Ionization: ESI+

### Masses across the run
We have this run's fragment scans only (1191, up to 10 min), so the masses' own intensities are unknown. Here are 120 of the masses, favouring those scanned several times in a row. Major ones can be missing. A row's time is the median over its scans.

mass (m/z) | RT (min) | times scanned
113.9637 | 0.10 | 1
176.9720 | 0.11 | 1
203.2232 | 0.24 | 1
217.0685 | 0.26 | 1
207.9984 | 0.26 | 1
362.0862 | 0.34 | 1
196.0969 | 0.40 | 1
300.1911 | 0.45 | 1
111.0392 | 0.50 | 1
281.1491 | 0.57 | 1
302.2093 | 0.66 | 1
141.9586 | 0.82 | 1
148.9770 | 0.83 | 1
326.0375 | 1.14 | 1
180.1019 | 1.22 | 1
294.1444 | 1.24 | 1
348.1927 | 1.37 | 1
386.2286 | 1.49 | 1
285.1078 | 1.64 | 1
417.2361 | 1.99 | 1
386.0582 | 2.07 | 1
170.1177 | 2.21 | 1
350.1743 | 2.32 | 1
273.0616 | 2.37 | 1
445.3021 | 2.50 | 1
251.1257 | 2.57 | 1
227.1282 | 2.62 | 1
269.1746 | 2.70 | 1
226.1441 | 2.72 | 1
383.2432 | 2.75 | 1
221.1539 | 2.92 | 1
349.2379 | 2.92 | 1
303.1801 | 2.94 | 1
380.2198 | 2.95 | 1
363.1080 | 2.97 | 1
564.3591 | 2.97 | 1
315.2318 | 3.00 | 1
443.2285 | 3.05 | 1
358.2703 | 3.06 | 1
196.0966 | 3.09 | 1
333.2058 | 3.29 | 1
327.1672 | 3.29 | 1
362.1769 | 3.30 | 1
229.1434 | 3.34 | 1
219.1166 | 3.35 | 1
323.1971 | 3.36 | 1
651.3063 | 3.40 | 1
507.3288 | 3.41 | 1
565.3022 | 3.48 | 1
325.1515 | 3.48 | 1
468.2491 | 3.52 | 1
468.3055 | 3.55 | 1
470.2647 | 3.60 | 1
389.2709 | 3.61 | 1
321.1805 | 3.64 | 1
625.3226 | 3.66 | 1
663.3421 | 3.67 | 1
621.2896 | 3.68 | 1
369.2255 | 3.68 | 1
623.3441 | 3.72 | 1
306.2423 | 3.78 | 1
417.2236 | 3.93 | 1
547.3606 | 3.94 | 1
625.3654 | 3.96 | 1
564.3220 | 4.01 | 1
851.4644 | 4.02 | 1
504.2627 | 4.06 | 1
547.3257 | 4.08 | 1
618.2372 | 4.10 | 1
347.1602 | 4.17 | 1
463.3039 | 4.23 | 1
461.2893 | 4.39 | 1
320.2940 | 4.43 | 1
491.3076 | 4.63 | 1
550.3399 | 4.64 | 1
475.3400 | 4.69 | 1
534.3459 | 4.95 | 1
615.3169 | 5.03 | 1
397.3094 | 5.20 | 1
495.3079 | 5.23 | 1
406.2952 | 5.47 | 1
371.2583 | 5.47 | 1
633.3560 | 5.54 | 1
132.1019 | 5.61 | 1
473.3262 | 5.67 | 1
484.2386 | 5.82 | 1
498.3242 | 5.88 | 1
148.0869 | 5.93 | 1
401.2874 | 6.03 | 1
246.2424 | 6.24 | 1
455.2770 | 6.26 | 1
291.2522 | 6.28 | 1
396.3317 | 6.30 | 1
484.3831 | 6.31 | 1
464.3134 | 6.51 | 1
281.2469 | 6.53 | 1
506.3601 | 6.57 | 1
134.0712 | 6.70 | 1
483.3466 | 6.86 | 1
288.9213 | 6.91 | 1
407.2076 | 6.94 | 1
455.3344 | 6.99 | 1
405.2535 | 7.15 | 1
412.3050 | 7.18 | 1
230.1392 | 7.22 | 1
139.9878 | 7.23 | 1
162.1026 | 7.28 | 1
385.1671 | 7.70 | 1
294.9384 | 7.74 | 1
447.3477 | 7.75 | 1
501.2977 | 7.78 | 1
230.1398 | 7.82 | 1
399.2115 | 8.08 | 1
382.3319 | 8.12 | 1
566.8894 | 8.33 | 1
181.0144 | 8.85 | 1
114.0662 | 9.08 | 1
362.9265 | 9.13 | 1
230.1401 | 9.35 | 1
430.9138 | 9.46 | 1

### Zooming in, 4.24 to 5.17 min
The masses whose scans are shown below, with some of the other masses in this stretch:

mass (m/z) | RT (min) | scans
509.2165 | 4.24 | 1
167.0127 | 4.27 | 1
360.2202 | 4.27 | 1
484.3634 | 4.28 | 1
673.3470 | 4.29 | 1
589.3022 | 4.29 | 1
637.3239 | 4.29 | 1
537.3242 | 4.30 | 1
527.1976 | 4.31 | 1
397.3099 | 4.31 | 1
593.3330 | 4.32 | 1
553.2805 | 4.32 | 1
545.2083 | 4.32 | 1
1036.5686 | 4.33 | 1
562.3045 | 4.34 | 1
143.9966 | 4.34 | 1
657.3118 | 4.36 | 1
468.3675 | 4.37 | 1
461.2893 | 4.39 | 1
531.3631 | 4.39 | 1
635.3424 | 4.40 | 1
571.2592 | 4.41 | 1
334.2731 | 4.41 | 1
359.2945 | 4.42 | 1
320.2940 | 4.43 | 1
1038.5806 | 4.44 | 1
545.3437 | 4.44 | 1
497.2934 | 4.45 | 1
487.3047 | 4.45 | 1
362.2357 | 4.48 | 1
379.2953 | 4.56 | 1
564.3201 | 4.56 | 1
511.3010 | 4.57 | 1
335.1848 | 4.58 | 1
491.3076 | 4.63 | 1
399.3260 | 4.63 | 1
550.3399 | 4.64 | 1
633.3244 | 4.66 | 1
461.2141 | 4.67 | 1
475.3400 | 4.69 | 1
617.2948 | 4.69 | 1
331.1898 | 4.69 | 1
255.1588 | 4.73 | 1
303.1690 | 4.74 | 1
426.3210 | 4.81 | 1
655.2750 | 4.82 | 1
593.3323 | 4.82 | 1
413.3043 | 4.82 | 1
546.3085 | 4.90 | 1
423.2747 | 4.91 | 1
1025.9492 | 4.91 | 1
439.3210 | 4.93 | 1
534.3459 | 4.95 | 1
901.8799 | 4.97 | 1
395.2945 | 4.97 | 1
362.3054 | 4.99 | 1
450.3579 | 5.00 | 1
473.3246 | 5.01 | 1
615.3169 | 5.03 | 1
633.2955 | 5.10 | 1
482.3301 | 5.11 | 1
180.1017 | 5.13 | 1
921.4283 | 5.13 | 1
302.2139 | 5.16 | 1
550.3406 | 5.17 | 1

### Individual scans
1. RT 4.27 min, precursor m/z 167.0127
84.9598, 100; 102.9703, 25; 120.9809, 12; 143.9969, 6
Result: Likely inorganic or metal-containing ion.

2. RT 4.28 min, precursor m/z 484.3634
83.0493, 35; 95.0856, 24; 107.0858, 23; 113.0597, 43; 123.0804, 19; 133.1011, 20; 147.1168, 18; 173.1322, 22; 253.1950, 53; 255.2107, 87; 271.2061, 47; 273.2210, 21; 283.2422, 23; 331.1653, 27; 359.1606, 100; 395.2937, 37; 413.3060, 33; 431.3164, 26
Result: C27H50NO6+; most likely C27H46O6 as [M+NH4]+. No structure assigned.
Peak assignments: 83.0493 = C5H7O+; 95.0856 = C7H11+; 107.0858 = C8H11+; 113.0597 = C6H9O2+; 123.0804 = C8H11O+; 133.1011 = C10H13+; 147.1168 = C11H15+; 173.1322 = C13H17+; 253.1950 = C19H25+; 255.2107 = C19H27+; 395.2937 = C27H39O2+; 413.3060 = C27H41O3+; 431.3164 = C27H43O4+

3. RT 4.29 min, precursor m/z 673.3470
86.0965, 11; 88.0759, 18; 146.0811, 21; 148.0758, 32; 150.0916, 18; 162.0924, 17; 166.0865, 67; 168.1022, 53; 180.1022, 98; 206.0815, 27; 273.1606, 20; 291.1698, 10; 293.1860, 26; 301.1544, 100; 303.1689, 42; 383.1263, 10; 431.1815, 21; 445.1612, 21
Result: By mass alone: 150.0916 C9H12NO+, 146.0811 C6H12NO3+, 88.0759 C4H10NO+, 86.0965 C5H12N+. No confident formula. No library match.

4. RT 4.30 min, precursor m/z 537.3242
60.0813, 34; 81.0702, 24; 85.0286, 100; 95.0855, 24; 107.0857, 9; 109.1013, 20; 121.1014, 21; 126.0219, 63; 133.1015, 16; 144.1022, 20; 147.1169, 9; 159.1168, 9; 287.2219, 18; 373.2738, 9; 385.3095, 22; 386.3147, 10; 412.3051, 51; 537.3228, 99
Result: By mass alone: 159.1168 C12H15+, 147.1169 C11H15+, 144.1022 C7H14NO2+, 133.1015 C10H13+, 121.1014 C9H13+, 109.1013 C8H13+, 107.0857 C8H11+, 95.0855 C7H11+, 85.0286 C4H5O2+, 81.0702 C6H9+, 60.0813 C3H10N+. Often a marker: 85.0286 (the acylcarnitine marker); isomers are possible. No confident formula. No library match.

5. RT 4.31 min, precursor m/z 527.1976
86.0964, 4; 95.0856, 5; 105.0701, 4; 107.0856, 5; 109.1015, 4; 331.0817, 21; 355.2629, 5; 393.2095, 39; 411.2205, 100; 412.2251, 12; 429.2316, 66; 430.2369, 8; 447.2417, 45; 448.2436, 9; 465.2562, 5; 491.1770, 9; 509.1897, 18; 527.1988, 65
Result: Precursor loses SO3 to 447.2417. Tentative formulas, best first: C25H36ClN2O6S+ 0.12. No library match.

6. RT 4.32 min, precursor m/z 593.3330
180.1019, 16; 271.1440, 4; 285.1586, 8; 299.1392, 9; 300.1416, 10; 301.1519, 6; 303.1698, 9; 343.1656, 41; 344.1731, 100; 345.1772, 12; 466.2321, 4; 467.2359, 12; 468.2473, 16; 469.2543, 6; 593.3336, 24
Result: [M+H]+ of C33H44N4O6; best candidate, uncertain: Urobilinogen, CCC1=C(C)C(Cc2[nH]c(Cc3[nH]c(CC4NC(=O)C(C)=C4CC)c(C)c3CCC(=O)O)c(CCC(=O)O)c2C)NC1=O.
Peak assignments: 180.1019 = C10H14NO2+; 271.1440 = C16H19N2O2+; 299.1392 = C17H19N2O3+; 300.1416 = C12H20N4O5+•; 303.1698 = C17H23N2O3+; 343.1656 = C19H23N2O4+; 344.1731 = C19H24N2O4+•; 466.2321 = C26H32N3O5+; 593.3336 = C33H45N4O6+ (precursor)
Ranked candidates for C33H44N4O6 [M+H]+: 59% Urobilinogen, CCC1=C(C)C(Cc2[nH]c(Cc3[nH]c(CC4NC(=O)C(C)=C4CC)c(C)c3CCC(=O)O)c(CCC(=O)O)c2C)NC1=O; 5% CCC=C(C)C(Cc1[nH]c(C=C2N=C(CC3NC(=O)C(C)=C3CC)C(C)=C2CCC(=O)O)c(CCC(=O)O)c1C)NC=O; 36% other

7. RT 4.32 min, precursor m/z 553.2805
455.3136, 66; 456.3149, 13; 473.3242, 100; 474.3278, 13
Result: C27H46NaO8S+; most likely C27H46O8S as [M+Na]+. No structure assigned. Likely class: Steroids and steroid derivatives.
Peak assignments: 455.3136 = C27H44NaO4+; 473.3242 = C27H46NaO5+

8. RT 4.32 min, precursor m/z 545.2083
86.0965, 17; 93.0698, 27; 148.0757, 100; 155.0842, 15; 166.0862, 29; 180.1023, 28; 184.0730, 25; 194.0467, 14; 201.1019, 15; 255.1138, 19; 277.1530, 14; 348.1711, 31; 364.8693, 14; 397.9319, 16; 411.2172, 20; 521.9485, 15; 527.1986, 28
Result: Precursor loses H2O to 527.1986. By mass alone: 93.0698 C7H9+, 86.0965 C5H12N+. No confident formula. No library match.

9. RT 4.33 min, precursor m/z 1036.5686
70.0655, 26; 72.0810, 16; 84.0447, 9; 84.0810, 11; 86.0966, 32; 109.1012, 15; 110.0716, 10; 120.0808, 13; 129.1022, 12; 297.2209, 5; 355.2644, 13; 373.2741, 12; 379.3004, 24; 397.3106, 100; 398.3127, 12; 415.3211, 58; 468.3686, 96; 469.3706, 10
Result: By mass alone: 129.1022 C6H13N2O+, 120.0808 C8H10N+, 109.1012 C8H13+, 86.0966 C5H12N+, 84.0810 C5H10N+, 84.0447 C4H6NO+, 72.0810 C4H10N+, 70.0655 C4H8N+. Often a marker: 86.0966 (leucine or isoleucine immonium), 70.0655 (proline immonium); isomers are possible. No confident formula. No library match.

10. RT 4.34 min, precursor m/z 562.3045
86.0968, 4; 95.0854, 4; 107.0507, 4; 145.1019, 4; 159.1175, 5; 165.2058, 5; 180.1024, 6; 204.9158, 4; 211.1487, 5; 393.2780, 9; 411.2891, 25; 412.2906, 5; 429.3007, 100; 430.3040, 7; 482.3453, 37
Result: Ion formula C27H48NO9S+; adduct and structure open. A better scan would help confirm this.

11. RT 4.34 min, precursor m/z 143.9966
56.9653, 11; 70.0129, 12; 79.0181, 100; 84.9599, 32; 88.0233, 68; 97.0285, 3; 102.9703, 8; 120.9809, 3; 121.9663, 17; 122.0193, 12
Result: Likely inorganic or metal-containing ion. A better scan would help confirm this.

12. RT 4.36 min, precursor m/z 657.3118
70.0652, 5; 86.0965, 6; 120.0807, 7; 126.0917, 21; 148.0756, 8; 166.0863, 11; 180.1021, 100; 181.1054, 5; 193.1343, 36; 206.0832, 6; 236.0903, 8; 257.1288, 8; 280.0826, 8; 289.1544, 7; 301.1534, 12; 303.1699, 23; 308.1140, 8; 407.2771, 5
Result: By mass alone: 126.0917 C7H12NO+, 120.0807 C8H10N+, 86.0965 C5H12N+, 70.0652 C4H8N+. No confident formula. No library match.

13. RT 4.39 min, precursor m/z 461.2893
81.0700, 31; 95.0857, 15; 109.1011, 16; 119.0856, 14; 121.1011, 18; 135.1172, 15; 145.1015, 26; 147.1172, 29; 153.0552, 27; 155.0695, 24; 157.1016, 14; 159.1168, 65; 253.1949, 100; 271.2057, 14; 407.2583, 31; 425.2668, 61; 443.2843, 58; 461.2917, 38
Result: Precursor loses 3 H2O to 407.2583. By mass alone: 159.1168 C12H15+, 157.1016 C12H13+, 153.0552 C8H9O3+, 147.1172 C11H15+, 145.1015 C11H13+, 135.1172 C10H15+, 121.1011 C9H13+, 119.0856 C9H11+, 109.1011 C8H13+, 95.0857 C7H11+, 81.0700 C6H9+. No confident formula. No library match.

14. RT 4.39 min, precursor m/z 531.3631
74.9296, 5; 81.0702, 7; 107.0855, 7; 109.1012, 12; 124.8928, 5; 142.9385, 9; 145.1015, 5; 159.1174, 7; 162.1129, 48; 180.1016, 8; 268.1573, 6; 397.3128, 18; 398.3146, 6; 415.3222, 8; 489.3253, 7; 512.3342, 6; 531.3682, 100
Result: By mass alone: 162.1129 C7H16NO3+, 159.1174 C12H15+, 145.1015 C11H13+, 109.1012 C8H13+, 107.0855 C8H11+, 81.0702 C6H9+. No confident formula. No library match.

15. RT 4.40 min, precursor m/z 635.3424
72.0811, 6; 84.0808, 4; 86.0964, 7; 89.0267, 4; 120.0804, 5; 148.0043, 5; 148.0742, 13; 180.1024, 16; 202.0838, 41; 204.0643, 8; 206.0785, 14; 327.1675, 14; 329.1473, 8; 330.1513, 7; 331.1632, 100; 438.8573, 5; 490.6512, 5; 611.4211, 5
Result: By mass alone: 120.0804 C8H10N+, 86.0964 C5H12N+, 72.0811 C4H10N+. No confident formula. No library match.

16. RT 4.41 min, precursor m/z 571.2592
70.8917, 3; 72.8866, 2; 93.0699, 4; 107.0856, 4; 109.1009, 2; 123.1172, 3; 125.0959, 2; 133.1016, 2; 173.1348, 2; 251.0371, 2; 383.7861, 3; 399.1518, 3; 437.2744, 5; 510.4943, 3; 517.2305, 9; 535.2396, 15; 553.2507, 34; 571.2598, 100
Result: C24H43O15+ fits the precursor's mass; [M+H]+ of C24H42O15. Structure not assigned.
Peak assignments: 93.0699 = C7H9+; 107.0856 = C8H11+; 109.1009 = C8H13+; 123.1172 = C9H15+; 125.0959 = C8H13O+; 133.1016 = C10H13+; 399.1518 = C15H27O12+; 437.2744 = C21H41O9+; 517.2305 = C24H37O12+; 535.2396 = C24H39O13+; 553.2507 = C24H41O14+; 571.2598 = C24H43O15+ (precursor)

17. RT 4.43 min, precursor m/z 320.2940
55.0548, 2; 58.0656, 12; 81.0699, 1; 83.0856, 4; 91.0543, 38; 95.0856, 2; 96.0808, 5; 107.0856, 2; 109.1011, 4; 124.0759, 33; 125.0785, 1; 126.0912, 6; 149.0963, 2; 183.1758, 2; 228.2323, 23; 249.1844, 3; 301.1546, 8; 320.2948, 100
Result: C21H38NO+; most likely C21H38NO as [M]+. No structure assigned. Likely class: Benzene and substituted derivatives.
Peak assignments: 55.0548 = C4H7+; 58.0656 = C3H8N+; 83.0856 = C6H11+; 91.0543 = C7H7+; 95.0856 = C7H11+; 96.0808 = C6H10N+; 107.0856 = C8H11+; 109.1011 = C8H13+; 124.0759 = C7H10NO+; 126.0912 = C7H12NO+; 149.0963 = C10H13O+; 228.2323 = C14H30NO+; 320.2948 = C21H38NO+ (precursor)
Ranked candidates for C21H38NO [M]+: 49% benzyl-(12-hydroxydodecyl)-dimethylazanium, C[N+](C)(CCCCCCCCCCCCO)Cc1ccccc1; 8% benzyl-(11-hydroxydodecyl)-dimethylazanium, CC(O)CCCCCCCCCC[N+](C)(C)Cc1ccccc1; 5% benzyl-(2-hydroxydodecyl)-dimethylazanium, CCCCCCCCCCC(O)C[N+](C)(C)Cc1ccccc1; 38% other

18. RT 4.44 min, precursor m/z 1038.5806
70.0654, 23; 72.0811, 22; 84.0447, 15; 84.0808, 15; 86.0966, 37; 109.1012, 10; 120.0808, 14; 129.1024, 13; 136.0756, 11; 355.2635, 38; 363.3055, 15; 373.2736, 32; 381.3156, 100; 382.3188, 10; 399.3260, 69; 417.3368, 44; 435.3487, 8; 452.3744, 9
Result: Tentative composition C50H88NO21+.
Peak assignments: 109.1012 = C8H13+; 355.2635 = C24H35O2+; 363.3055 = C27H39+; 373.2736 = C24H37O3+; 381.3156 = C27H41O+; 399.3260 = C27H43O2+; 417.3368 = C27H45O3+; 435.3487 = C27H47O4+; 452.3744 = C27H50NO4+

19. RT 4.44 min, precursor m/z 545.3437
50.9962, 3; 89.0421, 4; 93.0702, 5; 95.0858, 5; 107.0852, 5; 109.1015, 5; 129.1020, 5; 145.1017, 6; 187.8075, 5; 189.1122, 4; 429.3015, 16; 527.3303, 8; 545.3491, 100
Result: By mass alone: 145.1017 C11H13+, 109.1015 C8H13+, 107.0852 C8H11+, 95.0858 C7H11+, 93.0702 C7H9+. No confident formula. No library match.

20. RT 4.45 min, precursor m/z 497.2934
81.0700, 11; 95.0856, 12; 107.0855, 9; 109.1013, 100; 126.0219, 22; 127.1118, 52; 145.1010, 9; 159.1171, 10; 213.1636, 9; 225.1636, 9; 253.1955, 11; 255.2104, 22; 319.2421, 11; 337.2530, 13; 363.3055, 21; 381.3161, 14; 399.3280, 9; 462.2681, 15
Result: Tentative composition C27H45O6S+. Likely class: Steroids and steroid derivatives.
Peak assignments: 81.0700 = C6H9+; 95.0856 = C7H11+; 107.0855 = C8H11+; 109.1013 = C8H13+; 127.1118 = C8H15O+; 145.1010 = C11H13+; 159.1171 = C12H15+; 213.1636 = C16H21+; 225.1636 = C17H21+; 253.1955 = C19H25+; 255.2104 = C19H27+; 319.2421 = C24H31+; 337.2530 = C24H33O+; 399.3280 = C27H43O2+

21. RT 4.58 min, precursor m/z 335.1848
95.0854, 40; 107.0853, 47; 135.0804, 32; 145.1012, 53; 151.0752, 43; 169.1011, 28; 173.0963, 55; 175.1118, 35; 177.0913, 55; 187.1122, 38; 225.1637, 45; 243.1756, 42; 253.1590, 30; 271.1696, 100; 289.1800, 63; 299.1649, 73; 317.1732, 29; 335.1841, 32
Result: Tentative composition C19H27O5+.
Peak assignments: 95.0854 = C7H11+; 107.0853 = C8H11+; 135.0804 = C9H11O+; 145.1012 = C11H13+; 151.0752 = C9H11O2+; 169.1011 = C13H13+; 173.0963 = C12H13O+; 175.1118 = C12H15O+; 177.0913 = C11H13O2+; 187.1122 = C13H15O+; 225.1637 = C17H21+; 243.1756 = C17H23O+; 253.1590 = C18H21O+; 271.1696 = C18H23O2+; 289.1800 = C18H25O3+; 299.1649 = C19H23O3+; 335.1841 = C19H27O5+ (precursor)

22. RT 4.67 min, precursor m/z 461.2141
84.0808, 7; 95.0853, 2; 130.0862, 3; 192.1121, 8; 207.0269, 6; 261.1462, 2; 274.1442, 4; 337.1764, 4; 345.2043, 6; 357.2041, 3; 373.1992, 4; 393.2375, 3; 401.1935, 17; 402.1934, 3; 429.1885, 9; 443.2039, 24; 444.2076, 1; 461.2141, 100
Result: Formula only (level 4): C21H28N6O6, [M+H]+.
Peak assignments: 84.0808 = C5H10N+; 95.0853 = C7H11+; 130.0862 = C6H12NO2+; 192.1121 = C8H12N6+•; 261.1462 = C12H17N6O+; 274.1442 = C16H20NO3+; 345.2043 = C17H25N6O2+; 357.2041 = C18H25N6O2+; 373.1992 = C18H25N6O3+; 401.1935 = C19H25N6O4+; 429.1885 = C20H25N6O5+; 443.2039 = C21H27N6O5+; 461.2141 = C21H29N6O6+ (precursor)

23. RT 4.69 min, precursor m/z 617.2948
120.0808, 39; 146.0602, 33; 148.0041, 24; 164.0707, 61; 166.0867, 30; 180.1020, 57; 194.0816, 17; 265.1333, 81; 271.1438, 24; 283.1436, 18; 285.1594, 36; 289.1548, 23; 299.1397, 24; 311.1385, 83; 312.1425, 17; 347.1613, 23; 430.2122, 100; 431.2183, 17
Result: C34H41N4O7+; most likely C34H40N4O7 as [M+H]+. No structure assigned.
Peak assignments: 120.0808 = C8H10N+; 146.0602 = C9H8NO+; 164.0707 = C9H10NO2+; 166.0867 = C9H12NO2+; 180.1020 = C10H14NO2+; 194.0816 = C10H12NO3+; 265.1333 = C17H17N2O+; 271.1438 = C16H19N2O2+; 283.1436 = C17H19N2O2+; 285.1594 = C17H21N2O2+; 289.1548 = C16H21N2O3+; 299.1397 = C17H19N2O3+; 311.1385 = C18H19N2O3+; 347.1613 = C18H23N2O5+; 430.2122 = C26H28N3O3+
Ranked candidates for C34H40N4O7 [M+H]+: 11% C=CC1=C(C)C(Cc2[nH]c(C3c4[nH]c(Cc5[nH]c(C=O)c(C)c5CC)c(C)c4C(O)C3C(=O)O)c(CCC(=O)O)c2C)NC1=O (in silico); 89% other

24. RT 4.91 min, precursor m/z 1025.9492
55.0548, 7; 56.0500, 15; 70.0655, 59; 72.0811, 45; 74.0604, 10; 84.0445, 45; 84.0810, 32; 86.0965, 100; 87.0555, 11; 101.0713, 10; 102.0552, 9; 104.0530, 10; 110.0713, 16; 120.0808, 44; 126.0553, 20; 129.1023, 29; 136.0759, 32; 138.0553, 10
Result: By mass alone: 138.0553 C7H8NO2+, 136.0759 C8H10NO+, 129.1023 C6H13N2O+, 126.0553 C6H8NO2+, 120.0808 C8H10N+, 110.0713 C5H8N3+, 102.0552 C4H8NO2+, 101.0713 C4H9N2O+, 87.0555 C3H7N2O+, 86.0965 C5H12N+, 84.0810 C5H10N+, 84.0445 C4H6NO+, 74.0604 C3H8NO+, 72.0811 C4H10N+, 70.0655 C4H8N+, 56.0500 C3H6N+, 55.0548 C4H7+. Often a marker: 136.0759 (tyrosine immonium), 120.0808 (phenylalanine immonium), 110.0713 (histidine immonium); isomers are possible. No confident formula. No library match.

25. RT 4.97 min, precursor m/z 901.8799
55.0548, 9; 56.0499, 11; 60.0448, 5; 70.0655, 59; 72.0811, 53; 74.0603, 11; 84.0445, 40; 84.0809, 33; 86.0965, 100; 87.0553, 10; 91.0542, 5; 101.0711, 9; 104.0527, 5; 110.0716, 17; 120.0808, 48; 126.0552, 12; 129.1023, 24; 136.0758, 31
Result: By mass alone: 136.0758 C8H10NO+, 129.1023 C6H13N2O+, 126.0552 C6H8NO2+, 120.0808 C8H10N+, 101.0711 C4H9N2O+, 87.0553 C3H7N2O+, 86.0965 C5H12N+, 84.0809 C5H10N+, 84.0445 C4H6NO+, 74.0603 C3H8NO+, 72.0811 C4H10N+, 70.0655 C4H8N+, 60.0448 C2H6NO+, 56.0499 C3H6N+, 55.0548 C4H7+. Often a marker: 136.0758 (tyrosine immonium), 120.0808 (phenylalanine immonium), 86.0965 (leucine or isoleucine immonium); isomers are possible. No confident formula. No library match.

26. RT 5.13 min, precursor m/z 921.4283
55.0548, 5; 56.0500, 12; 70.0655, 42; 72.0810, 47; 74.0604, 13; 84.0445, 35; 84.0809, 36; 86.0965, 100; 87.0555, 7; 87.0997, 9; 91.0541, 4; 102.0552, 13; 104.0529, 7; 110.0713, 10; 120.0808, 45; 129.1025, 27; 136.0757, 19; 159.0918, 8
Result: By mass alone: 159.0918 C10H11N2+, 136.0757 C8H10NO+, 129.1025 C6H13N2O+, 120.0808 C8H10N+, 110.0713 C5H8N3+, 102.0552 C4H8NO2+, 87.0555 C3H7N2O+, 86.0965 C5H12N+, 84.0809 C5H10N+, 84.0445 C4H6NO+, 74.0604 C3H8NO+, 72.0810 C4H10N+, 70.0655 C4H8N+, 56.0500 C3H6N+. Often a marker: 136.0757 (tyrosine immonium), 120.0808 (phenylalanine immonium), 86.0965 (leucine or isoleucine immonium); isomers are possible. No confident formula. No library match.

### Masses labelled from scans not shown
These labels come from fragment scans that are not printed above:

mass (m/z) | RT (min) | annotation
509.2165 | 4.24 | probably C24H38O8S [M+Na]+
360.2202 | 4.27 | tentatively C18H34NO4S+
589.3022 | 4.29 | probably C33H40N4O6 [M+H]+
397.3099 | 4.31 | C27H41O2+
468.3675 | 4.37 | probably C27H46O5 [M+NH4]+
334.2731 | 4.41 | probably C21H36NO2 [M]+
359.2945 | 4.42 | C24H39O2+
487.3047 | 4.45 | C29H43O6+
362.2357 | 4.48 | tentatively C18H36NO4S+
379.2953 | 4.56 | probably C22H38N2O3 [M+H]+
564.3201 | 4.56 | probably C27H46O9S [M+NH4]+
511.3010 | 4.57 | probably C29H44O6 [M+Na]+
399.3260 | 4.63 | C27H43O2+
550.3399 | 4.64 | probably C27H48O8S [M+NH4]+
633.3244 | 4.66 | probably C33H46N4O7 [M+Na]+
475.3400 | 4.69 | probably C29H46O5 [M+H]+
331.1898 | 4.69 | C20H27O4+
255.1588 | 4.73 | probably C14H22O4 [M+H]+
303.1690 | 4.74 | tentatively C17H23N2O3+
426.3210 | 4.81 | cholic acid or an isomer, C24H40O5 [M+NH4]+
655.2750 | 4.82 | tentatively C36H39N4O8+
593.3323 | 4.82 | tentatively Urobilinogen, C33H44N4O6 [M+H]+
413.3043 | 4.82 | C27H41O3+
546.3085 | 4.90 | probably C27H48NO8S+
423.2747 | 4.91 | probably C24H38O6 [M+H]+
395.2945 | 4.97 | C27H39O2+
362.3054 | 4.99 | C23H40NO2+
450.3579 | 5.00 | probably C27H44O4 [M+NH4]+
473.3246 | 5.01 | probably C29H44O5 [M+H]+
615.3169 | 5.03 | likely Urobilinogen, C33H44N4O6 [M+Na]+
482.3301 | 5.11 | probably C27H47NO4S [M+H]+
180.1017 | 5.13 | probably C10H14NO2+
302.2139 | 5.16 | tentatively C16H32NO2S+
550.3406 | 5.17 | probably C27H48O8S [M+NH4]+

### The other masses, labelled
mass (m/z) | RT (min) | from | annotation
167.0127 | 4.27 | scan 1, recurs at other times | probably an inorganic or metal-containing ion (perhaps background, or a peak's tail)
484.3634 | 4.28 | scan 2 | probably C27H46O6 [M+NH4]+
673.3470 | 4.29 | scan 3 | not assigned
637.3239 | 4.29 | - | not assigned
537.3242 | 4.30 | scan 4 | not assigned
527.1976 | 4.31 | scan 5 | not assigned
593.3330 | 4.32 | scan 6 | tentatively Urobilinogen, C33H44N4O6 [M+H]+
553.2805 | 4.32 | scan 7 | probably C27H46O8S [M+Na]+
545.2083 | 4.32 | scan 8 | not assigned
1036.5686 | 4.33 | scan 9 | not assigned
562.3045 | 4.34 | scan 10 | probably C27H48NO9S+
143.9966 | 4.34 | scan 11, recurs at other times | probably an inorganic or metal-containing ion (perhaps background, or a peak's tail)
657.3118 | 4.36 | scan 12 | not assigned
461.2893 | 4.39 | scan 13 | not assigned
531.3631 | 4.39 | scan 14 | not assigned
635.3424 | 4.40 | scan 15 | not assigned
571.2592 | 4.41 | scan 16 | probably C24H42O15 [M+H]+
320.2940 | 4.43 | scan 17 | probably C21H38NO [M]+
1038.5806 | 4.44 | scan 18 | tentatively C50H88NO21+
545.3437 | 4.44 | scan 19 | not assigned
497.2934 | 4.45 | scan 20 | tentatively C27H45O6S+
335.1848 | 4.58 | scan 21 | tentatively C19H27O5+
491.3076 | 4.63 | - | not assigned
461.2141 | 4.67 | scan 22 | probably C21H28N6O6 [M+H]+
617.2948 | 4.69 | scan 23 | probably C34H40N4O7 [M+H]+
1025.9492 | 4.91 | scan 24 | not assigned
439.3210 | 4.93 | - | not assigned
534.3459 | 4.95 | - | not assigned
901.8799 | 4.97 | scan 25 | not assigned
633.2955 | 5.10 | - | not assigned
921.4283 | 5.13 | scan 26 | not assigned